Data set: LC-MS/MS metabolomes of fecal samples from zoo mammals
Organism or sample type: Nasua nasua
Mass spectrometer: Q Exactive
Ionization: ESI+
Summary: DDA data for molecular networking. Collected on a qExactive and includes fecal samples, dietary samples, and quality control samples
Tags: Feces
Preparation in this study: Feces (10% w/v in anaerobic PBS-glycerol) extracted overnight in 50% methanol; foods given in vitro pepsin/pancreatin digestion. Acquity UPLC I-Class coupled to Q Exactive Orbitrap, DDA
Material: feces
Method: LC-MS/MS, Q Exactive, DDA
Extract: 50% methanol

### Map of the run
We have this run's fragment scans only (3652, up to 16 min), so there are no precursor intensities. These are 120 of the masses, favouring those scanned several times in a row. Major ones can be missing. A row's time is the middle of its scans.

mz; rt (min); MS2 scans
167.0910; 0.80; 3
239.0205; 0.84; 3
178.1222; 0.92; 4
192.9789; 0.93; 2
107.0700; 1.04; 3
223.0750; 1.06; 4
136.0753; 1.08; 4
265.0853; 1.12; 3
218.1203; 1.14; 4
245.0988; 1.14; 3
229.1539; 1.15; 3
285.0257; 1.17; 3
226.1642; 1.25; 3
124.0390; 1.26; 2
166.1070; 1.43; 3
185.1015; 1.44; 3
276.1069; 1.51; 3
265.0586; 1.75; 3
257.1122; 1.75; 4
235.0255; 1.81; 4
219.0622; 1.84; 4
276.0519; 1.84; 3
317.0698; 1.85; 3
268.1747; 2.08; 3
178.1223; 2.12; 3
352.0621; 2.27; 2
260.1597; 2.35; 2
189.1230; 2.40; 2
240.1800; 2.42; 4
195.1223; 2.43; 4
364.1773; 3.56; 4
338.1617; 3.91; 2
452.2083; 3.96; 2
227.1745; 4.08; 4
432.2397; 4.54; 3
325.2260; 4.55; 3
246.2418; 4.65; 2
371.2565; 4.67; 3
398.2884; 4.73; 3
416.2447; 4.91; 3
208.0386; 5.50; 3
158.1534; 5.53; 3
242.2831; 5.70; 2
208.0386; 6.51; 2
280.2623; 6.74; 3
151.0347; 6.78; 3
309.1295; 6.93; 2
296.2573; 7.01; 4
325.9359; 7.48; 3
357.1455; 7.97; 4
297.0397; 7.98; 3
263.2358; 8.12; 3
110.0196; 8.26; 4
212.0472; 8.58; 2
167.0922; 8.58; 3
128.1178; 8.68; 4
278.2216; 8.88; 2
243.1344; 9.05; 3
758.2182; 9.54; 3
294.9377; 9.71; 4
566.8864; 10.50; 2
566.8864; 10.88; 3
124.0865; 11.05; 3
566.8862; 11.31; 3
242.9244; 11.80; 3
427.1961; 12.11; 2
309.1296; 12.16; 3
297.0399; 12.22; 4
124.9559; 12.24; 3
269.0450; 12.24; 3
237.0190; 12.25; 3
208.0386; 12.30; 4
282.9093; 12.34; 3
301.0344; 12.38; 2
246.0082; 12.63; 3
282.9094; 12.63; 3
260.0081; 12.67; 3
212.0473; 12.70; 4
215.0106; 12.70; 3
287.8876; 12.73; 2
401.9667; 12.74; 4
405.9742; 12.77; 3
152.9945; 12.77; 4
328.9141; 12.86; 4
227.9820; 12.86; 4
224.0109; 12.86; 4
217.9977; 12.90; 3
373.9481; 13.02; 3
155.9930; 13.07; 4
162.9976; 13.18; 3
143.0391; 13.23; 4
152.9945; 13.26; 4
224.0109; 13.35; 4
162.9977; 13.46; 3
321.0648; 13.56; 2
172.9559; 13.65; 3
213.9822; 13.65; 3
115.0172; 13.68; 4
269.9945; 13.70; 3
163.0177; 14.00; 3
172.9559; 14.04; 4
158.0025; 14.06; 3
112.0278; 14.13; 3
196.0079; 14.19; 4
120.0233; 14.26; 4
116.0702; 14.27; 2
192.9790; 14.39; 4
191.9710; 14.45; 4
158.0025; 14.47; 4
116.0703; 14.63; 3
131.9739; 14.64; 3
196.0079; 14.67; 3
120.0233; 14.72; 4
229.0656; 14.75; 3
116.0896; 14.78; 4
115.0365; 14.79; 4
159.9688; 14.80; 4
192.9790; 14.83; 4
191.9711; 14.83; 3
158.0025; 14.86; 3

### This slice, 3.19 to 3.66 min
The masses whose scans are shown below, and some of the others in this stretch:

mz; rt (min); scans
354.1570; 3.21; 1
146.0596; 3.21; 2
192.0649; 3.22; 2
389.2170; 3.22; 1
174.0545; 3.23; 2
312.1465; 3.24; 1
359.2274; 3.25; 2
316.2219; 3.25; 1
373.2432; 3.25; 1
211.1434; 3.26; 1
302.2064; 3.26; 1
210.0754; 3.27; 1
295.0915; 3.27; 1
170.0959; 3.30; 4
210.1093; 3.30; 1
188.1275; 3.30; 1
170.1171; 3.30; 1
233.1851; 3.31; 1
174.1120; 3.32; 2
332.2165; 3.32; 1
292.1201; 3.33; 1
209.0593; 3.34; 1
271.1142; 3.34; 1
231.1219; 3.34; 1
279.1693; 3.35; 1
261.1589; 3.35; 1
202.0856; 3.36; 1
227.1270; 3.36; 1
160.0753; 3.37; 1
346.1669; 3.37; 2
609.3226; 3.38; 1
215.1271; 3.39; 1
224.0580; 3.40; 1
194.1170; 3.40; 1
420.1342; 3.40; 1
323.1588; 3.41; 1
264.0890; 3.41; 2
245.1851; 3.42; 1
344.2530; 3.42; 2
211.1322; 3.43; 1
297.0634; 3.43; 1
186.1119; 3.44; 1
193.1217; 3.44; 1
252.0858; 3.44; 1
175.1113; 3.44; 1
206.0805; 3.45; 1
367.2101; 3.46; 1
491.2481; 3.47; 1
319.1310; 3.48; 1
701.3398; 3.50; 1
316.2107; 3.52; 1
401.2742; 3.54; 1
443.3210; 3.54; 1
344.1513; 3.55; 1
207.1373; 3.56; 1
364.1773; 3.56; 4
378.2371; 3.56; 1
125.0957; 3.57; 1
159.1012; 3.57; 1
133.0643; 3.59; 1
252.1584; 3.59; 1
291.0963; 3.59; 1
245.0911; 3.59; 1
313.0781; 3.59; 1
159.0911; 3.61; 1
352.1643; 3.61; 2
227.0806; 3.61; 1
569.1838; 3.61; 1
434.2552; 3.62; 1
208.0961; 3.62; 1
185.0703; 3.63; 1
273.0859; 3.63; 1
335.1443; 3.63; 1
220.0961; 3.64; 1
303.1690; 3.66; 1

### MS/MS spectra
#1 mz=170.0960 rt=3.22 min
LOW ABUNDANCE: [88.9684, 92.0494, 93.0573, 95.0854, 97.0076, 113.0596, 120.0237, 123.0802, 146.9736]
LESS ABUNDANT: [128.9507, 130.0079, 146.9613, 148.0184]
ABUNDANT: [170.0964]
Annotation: Ion formula probably C12H12N+.

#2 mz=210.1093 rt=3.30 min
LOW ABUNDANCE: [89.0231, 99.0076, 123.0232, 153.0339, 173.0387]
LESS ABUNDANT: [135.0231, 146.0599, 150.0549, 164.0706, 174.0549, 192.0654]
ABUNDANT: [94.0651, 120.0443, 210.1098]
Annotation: Composition C9H17NNaO3+; not identified further. This ion alone may not settle the call.

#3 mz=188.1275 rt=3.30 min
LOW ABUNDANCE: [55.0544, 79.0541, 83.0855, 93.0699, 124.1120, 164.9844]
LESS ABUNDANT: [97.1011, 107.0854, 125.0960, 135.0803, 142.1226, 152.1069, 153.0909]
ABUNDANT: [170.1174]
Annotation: Tentatively 9-amino-9-oxononanoic acid, NC(=O)CCCCCCCC(=O)O (C9H17NO3, [M+H]+). Likely class: Fatty Acyls.
Peak assignments:
- m/z 83.0855 C6H11+
- m/z 97.1011 C7H13+ loss of C2H5NO3
- m/z 107.0854 C8H11+
- m/z 124.1120 C8H14N+ loss of CH2O2 + H2O
- m/z 125.0960 C8H13O+ loss of CH5NO2
- m/z 135.0803 C9H11O+ loss of 2 H2O + NH3
- m/z 142.1226 C8H16NO+ loss of CH2O2
- m/z 152.1069 C9H14NO+ loss of 2 H2O
- m/z 153.0909 C9H13O2+ loss of H2O + NH3
- m/z 170.1174 C9H16NO2+ loss of H2O
Candidates for C9H17NO3 [M+H]+, with the chance of each:
- 9-amino-9-oxononanoic acid, NC(=O)CCCCCCCC(=O)O: 0.53
- 8-amino-7-oxononanoic acid, CC(N)C(=O)CCCCCC(=O)O: 0.07
- 8-amino-2-methyl-8-oxooctanoic acid, CC(CCCCCC(N)=O)C(=O)O: 0.05
- none of these: 0.35

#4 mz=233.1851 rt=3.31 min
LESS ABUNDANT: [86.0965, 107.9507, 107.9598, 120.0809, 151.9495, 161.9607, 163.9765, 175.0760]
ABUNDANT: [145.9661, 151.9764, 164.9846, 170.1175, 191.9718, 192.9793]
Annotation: Ion formula probably C11H25N2O3+. This ion alone may not settle the call. Some main peaks are unassigned, so the spectrum may be mixed.

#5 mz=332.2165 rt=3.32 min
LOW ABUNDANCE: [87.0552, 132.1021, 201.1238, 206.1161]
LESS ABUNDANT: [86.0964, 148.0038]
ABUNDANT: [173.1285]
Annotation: Likely formula C15H29N3O5 ([M+H]+, ion C15H30N3O5+). Likely class: Carboxylic acids and derivatives.
Peak assignments:
- m/z 86.0964 C5H12N+
- m/z 173.1285 C8H17N2O2+
- m/z 201.1238 C9H17N2O3+
Candidates for C15H29N3O5 [M+H]+, with the chance of each:
- Ser-Ile-Ile, CCC(C)C(NC(=O)C(NC(=O)C(N)CO)C(C)CC)C(=O)O: 0.16
- Ser-Ile-Leu, CCC(C)C(NC(=O)C(N)CO)C(=O)NC(CC(C)C)C(=O)O: 0.10
- Ser-Leu-Leu, CC(C)CC(NC(=O)C(CC(C)C)NC(=O)C(N)CO)C(=O)O: 0.04
- Ser-Leu-Ile, CCC(C)C(NC(=O)C(CC(C)C)NC(=O)C(N)CO)C(=O)O: 0.04
- none of these: 0.66

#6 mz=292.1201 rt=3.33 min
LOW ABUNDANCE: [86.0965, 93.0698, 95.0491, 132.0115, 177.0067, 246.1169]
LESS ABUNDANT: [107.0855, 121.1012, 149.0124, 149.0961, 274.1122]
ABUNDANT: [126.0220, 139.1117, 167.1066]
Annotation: Tentatively the lipid FA 10:2;O amide of taurine (C12H21NO5S, [M+H]+).
Peak assignments:
- m/z 86.0965 C5H12N+
- m/z 93.0698 C7H9+
- m/z 95.0491 C6H7O+
- m/z 107.0855 C8H11+
- m/z 121.1012 C9H13+
- m/z 126.0220 C2H8NO3S+
- m/z 132.0115 C4H6NO2S+
- m/z 139.1117 C9H15O+
- m/z 149.0961 C10H13O+
- m/z 167.1066 C10H15O2+

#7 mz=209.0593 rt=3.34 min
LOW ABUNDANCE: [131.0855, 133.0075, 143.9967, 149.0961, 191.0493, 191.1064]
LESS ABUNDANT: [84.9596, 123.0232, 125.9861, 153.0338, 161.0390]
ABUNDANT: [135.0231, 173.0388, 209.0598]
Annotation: Probably not a sample metabolite as such: calcium adduct ion, CaC8H13N2O2+. A better scan would help confirm this.

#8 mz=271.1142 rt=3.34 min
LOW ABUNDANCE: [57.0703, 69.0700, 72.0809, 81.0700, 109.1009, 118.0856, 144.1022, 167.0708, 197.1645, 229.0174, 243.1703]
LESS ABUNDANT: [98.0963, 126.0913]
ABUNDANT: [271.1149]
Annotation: No annotation.

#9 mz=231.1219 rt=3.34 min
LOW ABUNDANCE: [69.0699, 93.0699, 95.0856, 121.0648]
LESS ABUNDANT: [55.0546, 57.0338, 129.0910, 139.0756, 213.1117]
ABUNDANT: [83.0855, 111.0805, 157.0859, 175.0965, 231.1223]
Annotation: Composition C11H19O5+; not identified further.
Peak assignments:
- m/z 55.0546 C4H7+
- m/z 57.0338 C3H5O+
- m/z 69.0699 C5H9+
- m/z 83.0855 C6H11+
- m/z 93.0699 C7H9+
- m/z 95.0856 C7H11+
- m/z 111.0805 C7H11O+
- m/z 121.0648 C8H9O+
- m/z 129.0910 C7H13O2+
- m/z 139.0756 C8H11O2+ loss of C3H8O3
- m/z 157.0859 C8H13O3+ loss of C3H6O2
- m/z 175.0965 C8H15O4+ loss of C3H4O
- m/z 213.1117 C11H17O4+ loss of H2O
- m/z 231.1223 C11H19O5+ precursor
Candidates for C11H18O5 [M+H]+, with the chance of each:
- 8-(oxiran-2-ylmethoxy)-8-oxooctanoic acid, O=C(O)CCCCCCC(=O)OCC1CO1: 0.24
- O=C1CCCCCCC(=O)OC(CO)CO1 (in silico): 0.03
- none of these: 0.73

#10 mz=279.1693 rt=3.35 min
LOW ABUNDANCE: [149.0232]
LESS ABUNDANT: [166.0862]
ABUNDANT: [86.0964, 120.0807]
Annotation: [M+H]+ of C15H22N2O3; a weak lead is H-Leu-Phe-OH, CC(C)CC(N)C(=O)NC(Cc1ccccc1)C(=O)O or something close to it. Likely class: Carboxylic acids and derivatives.
Peak assignments:
- m/z 86.0964 C5H12N+
- m/z 120.0807 C8H10N+
- m/z 166.0862 C9H12NO2+

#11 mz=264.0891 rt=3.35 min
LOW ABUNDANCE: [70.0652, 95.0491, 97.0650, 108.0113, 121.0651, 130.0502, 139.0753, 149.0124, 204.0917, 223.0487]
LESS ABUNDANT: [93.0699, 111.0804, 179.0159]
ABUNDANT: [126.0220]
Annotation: Tentatively the lipid FA 8:2;O amide of taurine (C10H17NO5S, [M+H]+).
Peak assignments:
- m/z 70.0652 C4H8N+
- m/z 93.0699 C7H9+
- m/z 95.0491 C6H7O+
- m/z 97.0650 C6H9O+
- m/z 111.0804 C7H11O+
- m/z 121.0651 C8H9O+
- m/z 126.0220 C2H8NO3S+
- m/z 130.0502 C5H8NO3+
- m/z 139.0753 C8H11O2+
- m/z 179.0159 C9H7O2S+

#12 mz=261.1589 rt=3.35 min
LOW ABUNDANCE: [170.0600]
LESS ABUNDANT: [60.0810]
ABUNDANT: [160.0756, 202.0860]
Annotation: [M]+ of C15H21N2O2, probably COC(=O)C(Cc1c[nH]c2ccccc12)[N+](C)(C)C. Likely class: Carboxylic acids and derivatives.
Peak assignments:
- m/z 60.0810 C3H10N+ protonated trimethylamine
- m/z 160.0756 C10H10NO+
- m/z 202.0860 C12H12NO2+ (*C(Cc1c[nH]c2ccccc12)C(=O)OC)
Candidates for C15H21N2O2 [M]+, with the chance of each:
- COC(=O)C(Cc1c[nH]c2ccccc12)[N+](C)(C)C: 0.72
- none of these: 0.28

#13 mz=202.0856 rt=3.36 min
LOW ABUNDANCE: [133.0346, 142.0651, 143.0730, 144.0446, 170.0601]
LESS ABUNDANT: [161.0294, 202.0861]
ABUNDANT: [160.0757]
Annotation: Composition C12H12NO2+; not identified further. Likely class: Indoles and derivatives.
Peak assignments:
- m/z 160.0757 C10H10NO+ loss of C2H2O
- m/z 170.0601 C11H8NO+ loss of CH4O
- m/z 202.0861 C12H12NO2+ precursor

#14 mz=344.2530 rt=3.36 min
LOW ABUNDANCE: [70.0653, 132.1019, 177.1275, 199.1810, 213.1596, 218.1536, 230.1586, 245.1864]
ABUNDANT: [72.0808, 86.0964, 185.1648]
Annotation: Likely formula C17H33N3O4 ([M+H]+, ion C17H34N3O4+). Likely class: Polypeptides.
Peak assignments:
- m/z 70.0653 C4H8N+
- m/z 72.0808 C4H10N+
- m/z 86.0964 C5H12N+
- m/z 185.1648 C10H21N2O+
- m/z 199.1810 C11H23N2O+
- m/z 213.1596 C11H21N2O2+
- m/z 245.1864 C12H25N2O3+ loss of C5H9NO
Candidates for C17H33N3O4 [M+H]+, with the chance of each:
- Val-Ile-Ile, CCC(C)C(NC(=O)C(NC(=O)C(N)C(C)C)C(C)CC)C(=O)O: 0.06
- Val-Ile-Leu, CCC(C)C(NC(=O)C(N)C(C)C)C(=O)NC(CC(C)C)C(=O)O: 0.04
- Val-Leu-Ile, CCC(C)C(NC(=O)C(CC(C)C)NC(=O)C(N)C(C)C)C(=O)O: 0.03
- none of these: 0.87

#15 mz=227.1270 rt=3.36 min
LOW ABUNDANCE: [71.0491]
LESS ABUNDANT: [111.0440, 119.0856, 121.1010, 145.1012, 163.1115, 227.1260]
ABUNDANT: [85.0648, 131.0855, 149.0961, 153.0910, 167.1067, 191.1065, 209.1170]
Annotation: Level 3: C12H18O4 | [M+H]+ | 12-hydroxyjasmonic acid or isomer | O=C(O)CC1CCC(=O)C1CC=CCCO. Class: Fatty Acyls.
Peak assignments:
- m/z 71.0491 C4H7O+
- m/z 85.0648 C5H9O+
- m/z 111.0440 C6H7O2+
- m/z 119.0856 C9H11+
- m/z 131.0855 C10H11+
- m/z 145.1012 C11H13+
- m/z 149.0961 C10H13O+ loss of C2H6O3
- m/z 163.1115 C11H15O+ loss of CH2O2 + H2O
- m/z 167.1067 C10H15O2+ loss of C2H4O2
- m/z 191.1065 C12H15O2+ loss of 2 H2O
- m/z 209.1170 C12H17O3+ loss of H2O
- m/z 227.1260 C12H19O4+ precursor

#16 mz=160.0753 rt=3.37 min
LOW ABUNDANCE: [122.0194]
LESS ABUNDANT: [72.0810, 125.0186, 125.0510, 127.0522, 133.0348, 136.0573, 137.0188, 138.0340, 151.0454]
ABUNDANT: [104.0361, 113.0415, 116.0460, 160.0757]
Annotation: Ion formula probably C10H10NO+. A better scan would help confirm this. Some main peaks are unassigned, so the spectrum may be mixed.

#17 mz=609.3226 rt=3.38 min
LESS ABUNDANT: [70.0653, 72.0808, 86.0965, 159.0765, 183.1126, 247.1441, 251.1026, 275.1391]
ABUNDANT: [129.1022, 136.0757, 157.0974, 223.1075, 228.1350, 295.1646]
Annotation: Small ions: 159.0765 C6H11N2O3+, 157.0974 C7H13N2O2+, 136.0757 C8H10NO+, 129.1022 C6H13N2O+, 86.0965 C5H12N+, 72.0808 C4H10N+, 70.0653 C4H8N+.

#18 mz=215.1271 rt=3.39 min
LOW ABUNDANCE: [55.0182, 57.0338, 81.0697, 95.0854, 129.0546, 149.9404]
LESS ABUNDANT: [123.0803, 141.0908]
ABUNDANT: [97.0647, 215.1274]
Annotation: Likely formula C11H18O4 ([M+H]+, ion C11H19O4+).
Peak assignments:
- m/z 95.0854 C7H11+
- m/z 97.0647 C6H9O+
- m/z 123.0803 C8H11O+ loss of C3H8O3
- m/z 129.0546 C6H9O3+ loss of C5H10O
- m/z 141.0908 C8H13O2+ loss of C3H6O2
- m/z 215.1274 C11H19O4+ precursor

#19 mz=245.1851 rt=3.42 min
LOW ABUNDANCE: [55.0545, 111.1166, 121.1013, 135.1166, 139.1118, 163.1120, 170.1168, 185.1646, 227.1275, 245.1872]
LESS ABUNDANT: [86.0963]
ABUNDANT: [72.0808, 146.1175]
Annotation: Likely formula C12H24N2O3 ([M+H]+, ion C12H25N2O3+). Likely class: Carboxylic acids and derivatives.
Peak assignments:
- m/z 55.0545 C4H7+
- m/z 72.0808 C4H10N+
- m/z 86.0963 C5H12N+
- m/z 121.1013 C9H13+
- m/z 139.1118 C9H15O+
- m/z 146.1175 C7H16NO2+ loss of C5H9NO
- m/z 163.1120 C11H15O+
- m/z 245.1872 C12H25N2O3+ precursor
Candidates for C12H24N2O3 [M+H]+, with the chance of each:
- COC(=O)C(CC(C)C)NC(=O)C(N)C(C)C: 0.11
- none of these: 0.89

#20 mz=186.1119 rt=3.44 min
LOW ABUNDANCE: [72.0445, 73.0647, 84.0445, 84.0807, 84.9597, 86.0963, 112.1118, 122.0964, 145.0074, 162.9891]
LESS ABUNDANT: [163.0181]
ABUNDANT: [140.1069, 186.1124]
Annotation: Likely formula C9H15NO3 ([M+H]+, ion C9H16NO3+). Likely class: Carboxylic acids and derivatives.
Peak assignments:
- m/z 72.0445 C3H6NO+
- m/z 73.0647 C4H9O+
- m/z 84.0807 C5H10N+
- m/z 86.0963 C5H12N+
- m/z 122.0964 C8H12N+ loss of CH2O2 + H2O
- m/z 140.1069 C8H14NO+ loss of CH2O2
- m/z 186.1124 C9H16NO3+ precursor

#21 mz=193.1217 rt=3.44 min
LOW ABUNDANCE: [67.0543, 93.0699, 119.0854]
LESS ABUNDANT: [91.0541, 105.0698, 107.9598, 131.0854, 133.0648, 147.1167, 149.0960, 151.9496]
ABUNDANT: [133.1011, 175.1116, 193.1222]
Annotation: Composition C12H17O2+; not identified further.
Peak assignments:
- m/z 67.0543 C5H7+
- m/z 91.0541 C7H7+
- m/z 93.0699 C7H9+
- m/z 105.0698 C8H9+ loss of C4H8O2
- m/z 119.0854 C9H11+ loss of C3H6O2
- m/z 131.0854 C10H11+ loss of C2H6O2
- m/z 133.0648 C9H9O+ loss of C3H8O
- m/z 133.1011 C10H13+ loss of C2H4O2
- m/z 147.1167 C11H15+ loss of CH2O2
- m/z 149.0960 C10H13O+ loss of C2H4O
- m/z 175.1116 C12H15O+ loss of H2O
- m/z 193.1222 C12H17O2+ precursor

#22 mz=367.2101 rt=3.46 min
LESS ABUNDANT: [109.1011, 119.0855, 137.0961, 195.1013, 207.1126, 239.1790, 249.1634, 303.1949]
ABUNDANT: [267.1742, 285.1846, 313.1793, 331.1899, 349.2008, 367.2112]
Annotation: Composition C20H31O6+; not identified further.
Peak assignments:
- m/z 109.1011 C8H13+
- m/z 119.0855 C9H11+
- m/z 137.0961 C9H13O+
- m/z 195.1013 C11H15O3+
- m/z 239.1790 C18H23+
- m/z 249.1634 C19H21+
- m/z 267.1742 C19H23O+
- m/z 285.1846 C19H25O2+
- m/z 303.1949 C19H27O3+ loss of CH2O2 + H2O
- m/z 313.1793 C20H25O3+ loss of 3 H2O
- m/z 331.1899 C20H27O4+ loss of 2 H2O
- m/z 349.2008 C20H29O5+ loss of H2O
- m/z 367.2112 C20H31O6+ precursor

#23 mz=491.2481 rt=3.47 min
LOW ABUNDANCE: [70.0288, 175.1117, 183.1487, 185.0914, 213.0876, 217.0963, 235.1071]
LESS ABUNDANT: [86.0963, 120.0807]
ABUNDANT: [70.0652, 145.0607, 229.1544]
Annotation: Composition C24H35N4O7+; not identified further.
Peak assignments:
- m/z 70.0288 C3H4NO+
- m/z 70.0652 C4H8N+
- m/z 86.0963 C5H12N+
- m/z 120.0807 C8H10N+
- m/z 145.0607 C5H9N2O3+
- m/z 183.1487 C10H19N2O+
- m/z 213.0876 C9H13N2O4+
- m/z 217.0963 C12H13N2O2+
- m/z 229.1544 C11H21N2O3+
- m/z 235.1071 C12H15N2O3+

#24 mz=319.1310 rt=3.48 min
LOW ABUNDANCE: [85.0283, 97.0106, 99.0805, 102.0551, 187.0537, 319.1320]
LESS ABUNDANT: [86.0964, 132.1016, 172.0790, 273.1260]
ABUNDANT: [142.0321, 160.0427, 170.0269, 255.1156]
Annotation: Level 4: C13H22N2O5S | [M+H]+.
Peak assignments:
- m/z 85.0283 C4H5O2+
- m/z 86.0964 C5H12N+
- m/z 97.0106 C5H5S+
- m/z 99.0805 C6H11O+
- m/z 102.0551 C4H8NO2+
- m/z 132.1016 C6H14NO2+
- m/z 142.0321 C6H8NOS+
- m/z 160.0427 C6H10NO2S+
- m/z 170.0269 C7H8NO2S+
- m/z 172.0790 C8H14NOS+
- m/z 187.0537 C7H11N2O2S+
- m/z 255.1156 C12H19N2O2S+ loss of CH2O2 + H2O
- m/z 273.1260 C12H21N2O3S+ loss of CH2O2
- m/z 319.1320 C13H23N2O5S+ precursor

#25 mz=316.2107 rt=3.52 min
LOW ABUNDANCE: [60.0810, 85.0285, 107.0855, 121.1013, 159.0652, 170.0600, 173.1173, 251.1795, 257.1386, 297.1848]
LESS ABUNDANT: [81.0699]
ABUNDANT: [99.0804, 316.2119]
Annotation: Composition C16H30NO5+; not identified further.
Peak assignments:
- m/z 60.0810 C3H10N+
- m/z 81.0699 C6H9+
- m/z 85.0285 C4H5O2+
- m/z 99.0804 C6H11O+
- m/z 121.1013 C9H13+
- m/z 173.1173 C9H17O3+
- m/z 257.1386 C13H21O5+ loss of C3H9N
- m/z 316.2119 C16H30NO5+ precursor

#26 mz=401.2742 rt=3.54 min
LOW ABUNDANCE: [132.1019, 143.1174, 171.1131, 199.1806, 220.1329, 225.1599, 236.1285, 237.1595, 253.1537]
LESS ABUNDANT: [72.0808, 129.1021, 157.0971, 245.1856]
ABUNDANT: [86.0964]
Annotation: Likely formula C19H36N4O5 ([M+H]+, ion C19H37N4O5+).
Peak assignments:
- m/z 72.0808 C4H10N+
- m/z 86.0964 C5H12N+
- m/z 129.1021 C6H13N2O+
- m/z 132.1019 C6H14NO2+
- m/z 157.0971 C7H13N2O2+
- m/z 199.1806 C11H23N2O+
- m/z 245.1856 C12H25N2O3+

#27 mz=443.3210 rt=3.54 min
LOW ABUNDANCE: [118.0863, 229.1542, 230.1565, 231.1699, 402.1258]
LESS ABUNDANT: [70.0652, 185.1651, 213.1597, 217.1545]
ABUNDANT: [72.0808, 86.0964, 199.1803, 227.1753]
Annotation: Likely formula C22H42N4O5 ([M+H]+, ion C22H43N4O5+). Likely class: Polypeptides.
Peak assignments:
- m/z 70.0652 C4H8N+
- m/z 72.0808 C4H10N+
- m/z 86.0964 C5H12N+
- m/z 185.1651 C10H21N2O+
- m/z 199.1803 C11H23N2O+
- m/z 213.1597 C11H21N2O2+
- m/z 217.1545 C10H21N2O3+
- m/z 227.1753 C12H23N2O2+
- m/z 231.1699 C11H23N2O3+
Candidates for C22H42N4O5 [M+H]+, with the chance of each:
- CCC(C)C(N)C(=O)NC(C(=O)NC(C(=O)NC(C(=O)O)C(C)C)C(C)C)C(C)CC: 0.20
- CCC(C)C(NC(=O)C(N)CC(C)C)C(=O)NC(C(=O)NC(C(=O)O)C(C)C)C(C)C (in silico): 0.07
- CCC(C)C(N)C(=O)NC(CC(C)C)C(=O)NC(C(=O)NC(C(=O)O)C(C)C)C(C)C (in silico): 0.04
- none of these: 0.69

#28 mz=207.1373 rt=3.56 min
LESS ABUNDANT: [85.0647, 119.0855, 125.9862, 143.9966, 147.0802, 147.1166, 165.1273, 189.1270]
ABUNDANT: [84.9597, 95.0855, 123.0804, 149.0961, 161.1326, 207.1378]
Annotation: Composition C13H19O2+; not identified further.
Peak assignments:
- m/z 85.0647 C5H9O+
- m/z 95.0855 C7H11+
- m/z 119.0855 C9H11+ loss of C4H8O2
- m/z 123.0804 C8H11O+ loss of C5H8O
- m/z 147.0802 C10H11O+ loss of C3H8O
- m/z 147.1166 C11H15+ loss of C2H4O2
- m/z 149.0961 C10H13O+ loss of C3H6O
- m/z 161.1326 C12H17+ loss of CH2O2
- m/z 165.1273 C11H17O+ loss of C2H2O
- m/z 189.1270 C13H17O+ loss of H2O
- m/z 207.1378 C13H19O2+ precursor

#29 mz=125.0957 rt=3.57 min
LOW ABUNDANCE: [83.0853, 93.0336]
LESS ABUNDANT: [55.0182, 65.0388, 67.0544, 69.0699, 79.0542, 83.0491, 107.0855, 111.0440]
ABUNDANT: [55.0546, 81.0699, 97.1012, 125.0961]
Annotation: Composition C8H13O+; not identified further.
Peak assignments:
- m/z 55.0182 C3H3O+ loss of C5H10
- m/z 55.0546 C4H7+ loss of C4H6O
- m/z 65.0388 C5H5+ loss of C3H8O
- m/z 67.0544 C5H7+ loss of C3H6O
- m/z 69.0699 C5H9+ loss of C3H4O
- m/z 79.0542 C6H7+ loss of C2H6O
- m/z 81.0699 C6H9+ loss of C2H4O
- m/z 83.0491 C5H7O+ loss of C3H6
- m/z 83.0853 C6H11+ loss of C2H2O
- m/z 97.1012 C7H13+ loss of CO
- m/z 107.0855 C8H11+ loss of H2O
- m/z 125.0961 C8H13O+ precursor

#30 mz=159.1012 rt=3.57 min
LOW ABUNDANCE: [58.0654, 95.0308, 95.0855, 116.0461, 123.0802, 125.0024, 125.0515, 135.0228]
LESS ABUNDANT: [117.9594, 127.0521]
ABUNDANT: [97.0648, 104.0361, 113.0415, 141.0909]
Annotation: Likely formula C8H14O3 ([M+H]+, ion C8H15O3+).
Peak assignments:
- m/z 95.0855 C7H11+ loss of CH2O2 + H2O
- m/z 97.0648 C6H9O+ loss of C2H6O2
- m/z 123.0802 C8H11O+ loss of 2 H2O
- m/z 141.0909 C8H13O2+ loss of H2O

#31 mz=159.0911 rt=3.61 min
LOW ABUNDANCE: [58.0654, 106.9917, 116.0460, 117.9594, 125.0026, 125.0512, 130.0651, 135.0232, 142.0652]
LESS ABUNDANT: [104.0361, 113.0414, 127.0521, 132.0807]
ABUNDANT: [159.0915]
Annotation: Ion formula probably C10H11N2+.

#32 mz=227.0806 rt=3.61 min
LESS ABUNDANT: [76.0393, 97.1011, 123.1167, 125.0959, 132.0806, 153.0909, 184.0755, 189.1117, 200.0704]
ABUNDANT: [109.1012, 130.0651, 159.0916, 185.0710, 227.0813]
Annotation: Precursor loses HCN to 200.0704, C2H2O to 185.0710, HNCO to 184.0755. Small ions: 159.0916 C10H11N2+, 132.0806 C9H10N+, 130.0651 C9H8N+, 76.0393 C2H6NO2+.

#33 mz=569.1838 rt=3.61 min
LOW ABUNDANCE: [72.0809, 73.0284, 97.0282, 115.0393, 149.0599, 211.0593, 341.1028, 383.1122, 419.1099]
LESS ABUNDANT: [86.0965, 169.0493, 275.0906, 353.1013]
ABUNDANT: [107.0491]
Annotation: Small ions: 169.0493 C8H9O4+, 107.0491 C7H7O+, 86.0965 C5H12N+, 73.0284 C3H5O2+.

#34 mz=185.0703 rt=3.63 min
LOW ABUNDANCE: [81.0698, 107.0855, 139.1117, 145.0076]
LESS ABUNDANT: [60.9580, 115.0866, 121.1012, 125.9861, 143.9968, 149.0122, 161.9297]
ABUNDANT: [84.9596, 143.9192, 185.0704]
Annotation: Ion formula probably C11H9N2O+. May be an in-source fragment. Some main peaks are unassigned, so the spectrum may be mixed.

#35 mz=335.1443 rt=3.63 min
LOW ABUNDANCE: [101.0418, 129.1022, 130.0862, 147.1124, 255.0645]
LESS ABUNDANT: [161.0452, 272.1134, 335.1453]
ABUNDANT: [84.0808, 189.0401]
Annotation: [M+H]+ of C14H26N2O3S2, probably Lipoyllysine, NC(CCCCNC(=O)CCCCC1CCSS1)C(=O)O. Likely class: Dithiolanes.
Peak assignments:
- m/z 84.0808 C5H10N+
- m/z 130.0862 C6H12NO2+ (*CCCCC(N)C(=O)O)
- m/z 147.1124 C6H15N2O2+ (*NCCCCC(N)C(=O)O)
- m/z 161.0452 C7H13S2+ (*CCCCC1CCSS1)
- m/z 189.0401 C8H13OS2+ (*C(=O)CCCCC1CCSS1)
- m/z 272.1134 C13H22NOS2+ loss of CH5NO2
- m/z 335.1453 C14H27N2O3S2+ precursor
Candidates for C14H26N2O3S2 [M+H]+, with the chance of each:
- Lipoyllysine, NC(CCCCNC(=O)CCCCC1CCSS1)C(=O)O: 0.72
- 6-amino-2-[5-(dithiolan-3-yl)pentanoylamino]hexanoic acid, NCCCCC(NC(=O)CCCCC1CCSS1)C(=O)O: 0.04
- none of these: 0.24

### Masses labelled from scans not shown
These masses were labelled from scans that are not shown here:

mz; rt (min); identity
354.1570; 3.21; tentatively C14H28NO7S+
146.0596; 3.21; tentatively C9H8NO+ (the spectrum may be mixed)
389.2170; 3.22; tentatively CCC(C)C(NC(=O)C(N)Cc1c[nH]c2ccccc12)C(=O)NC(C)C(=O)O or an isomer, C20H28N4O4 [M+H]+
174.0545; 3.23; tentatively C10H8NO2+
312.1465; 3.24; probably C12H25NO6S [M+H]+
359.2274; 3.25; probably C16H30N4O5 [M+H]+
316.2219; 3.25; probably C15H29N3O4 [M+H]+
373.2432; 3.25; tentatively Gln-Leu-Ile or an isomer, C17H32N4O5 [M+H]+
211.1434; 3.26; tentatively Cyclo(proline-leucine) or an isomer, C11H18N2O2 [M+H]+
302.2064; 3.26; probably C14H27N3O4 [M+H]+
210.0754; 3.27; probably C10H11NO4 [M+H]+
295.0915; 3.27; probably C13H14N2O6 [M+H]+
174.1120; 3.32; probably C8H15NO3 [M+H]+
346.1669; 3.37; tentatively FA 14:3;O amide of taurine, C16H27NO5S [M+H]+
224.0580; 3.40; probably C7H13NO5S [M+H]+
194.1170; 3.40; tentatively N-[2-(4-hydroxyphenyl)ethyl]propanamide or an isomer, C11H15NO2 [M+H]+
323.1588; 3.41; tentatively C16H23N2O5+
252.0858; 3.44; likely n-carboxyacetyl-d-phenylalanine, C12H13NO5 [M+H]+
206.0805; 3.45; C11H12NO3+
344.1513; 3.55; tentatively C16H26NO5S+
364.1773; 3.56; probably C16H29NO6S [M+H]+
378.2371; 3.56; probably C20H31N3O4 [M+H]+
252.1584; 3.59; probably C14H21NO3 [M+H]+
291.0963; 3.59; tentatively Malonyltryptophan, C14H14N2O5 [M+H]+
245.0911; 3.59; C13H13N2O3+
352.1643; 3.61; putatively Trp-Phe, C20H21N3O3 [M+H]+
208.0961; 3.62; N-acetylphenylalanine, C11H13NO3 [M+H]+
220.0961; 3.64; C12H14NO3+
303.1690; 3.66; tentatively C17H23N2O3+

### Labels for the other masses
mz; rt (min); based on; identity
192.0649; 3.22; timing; probably [M+H-H2O]+ of the molecule that gives 210.0754 (C10H11NO4)
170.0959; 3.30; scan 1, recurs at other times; tentatively C12H12N+ (perhaps background, or a peak's tail)
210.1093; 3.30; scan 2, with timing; probably [M+Na]+ of the molecule that gives 188.1275 (tentatively 9-amino-9-oxononanoic acid)
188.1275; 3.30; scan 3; tentatively 9-amino-9-oxononanoic acid, C9H17NO3 [M+H]+
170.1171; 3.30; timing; probably [M+H-H2O]+ of the molecule that gives 188.1275 (tentatively 9-amino-9-oxononanoic acid)
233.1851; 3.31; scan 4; tentatively C11H25N2O3+ (the spectrum may be mixed)
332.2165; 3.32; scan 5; probably C15H29N3O5 [M+H]+
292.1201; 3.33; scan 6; tentatively FA 10:2;O amide of taurine, C12H21NO5S [M+H]+
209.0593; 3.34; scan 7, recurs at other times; probably a calcium adduct ion (perhaps background, or a peak's tail)
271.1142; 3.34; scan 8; not assigned
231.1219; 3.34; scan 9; C11H19O5+
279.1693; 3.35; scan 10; tentatively H-Leu-Phe-OH or an isomer, C15H22N2O3 [M+H]+
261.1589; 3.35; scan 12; likely COC(=O)C(Cc1c[nH]c2ccccc12)[N+](C)(C)C, C15H21N2O2 [M]+
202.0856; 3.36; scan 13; C12H12NO2+
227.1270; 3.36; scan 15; tentatively 12-hydroxyjasmonic acid or an isomer, C12H18O4 [M+H]+
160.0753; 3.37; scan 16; tentatively C10H10NO+ (the spectrum may be mixed)
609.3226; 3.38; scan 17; not assigned
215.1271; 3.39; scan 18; probably C11H18O4 [M+H]+
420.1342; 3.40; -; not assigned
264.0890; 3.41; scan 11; tentatively FA 8:2;O amide of taurine, C10H17NO5S [M+H]+
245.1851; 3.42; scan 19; probably C12H24N2O3 [M+H]+
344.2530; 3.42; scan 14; probably C17H33N3O4 [M+H]+
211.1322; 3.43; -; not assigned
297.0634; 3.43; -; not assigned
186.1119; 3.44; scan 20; probably C9H15NO3 [M+H]+
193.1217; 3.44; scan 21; C12H17O2+
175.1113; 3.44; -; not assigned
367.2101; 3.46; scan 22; C20H31O6+
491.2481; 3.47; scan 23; C24H35N4O7+
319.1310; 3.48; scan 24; probably C13H22N2O5S [M+H]+
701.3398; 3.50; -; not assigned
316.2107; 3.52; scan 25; C16H30NO5+
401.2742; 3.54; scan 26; probably C19H36N4O5 [M+H]+
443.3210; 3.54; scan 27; probably C22H42N4O5 [M+H]+
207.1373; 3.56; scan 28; C13H19O2+
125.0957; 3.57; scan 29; C8H13O+
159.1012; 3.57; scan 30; probably C8H14O3 [M+H]+
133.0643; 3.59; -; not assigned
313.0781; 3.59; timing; probably [M+Na]+ of the molecule that gives 291.0963 (tentatively Malonyltryptophan)
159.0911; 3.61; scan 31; tentatively C10H11N2+
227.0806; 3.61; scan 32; not assigned
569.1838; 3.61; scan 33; not assigned
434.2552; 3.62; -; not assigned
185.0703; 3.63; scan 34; tentatively C11H9N2O+ (the spectrum may be mixed)
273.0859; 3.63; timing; probably [M+H-H2O]+ of the molecule that gives 291.0963 (tentatively Malonyltryptophan)
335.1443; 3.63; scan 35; likely Lipoyllysine, C14H26N2O3S2 [M+H]+

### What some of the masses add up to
- At 3.27 min, 2 masses probably come from one molecule, C10H11NO4: 210.0754 [M+H]+ and 192.0649 [M+H-H2O]+.
- At 3.30 min, 3 masses probably come from one molecule, tentatively 9-amino-9-oxononanoic acid (C9H17NO3): 188.1275 [M+H]+, 210.1093 [M+Na]+ and 170.1171 [M+H-H2O]+.
- At 3.59 min, 3 masses probably come from one molecule, tentatively Malonyltryptophan (C14H14N2O5): 291.0963 [M+H]+, 313.0781 [M+Na]+ and 273.0859 [M+H-H2O]+.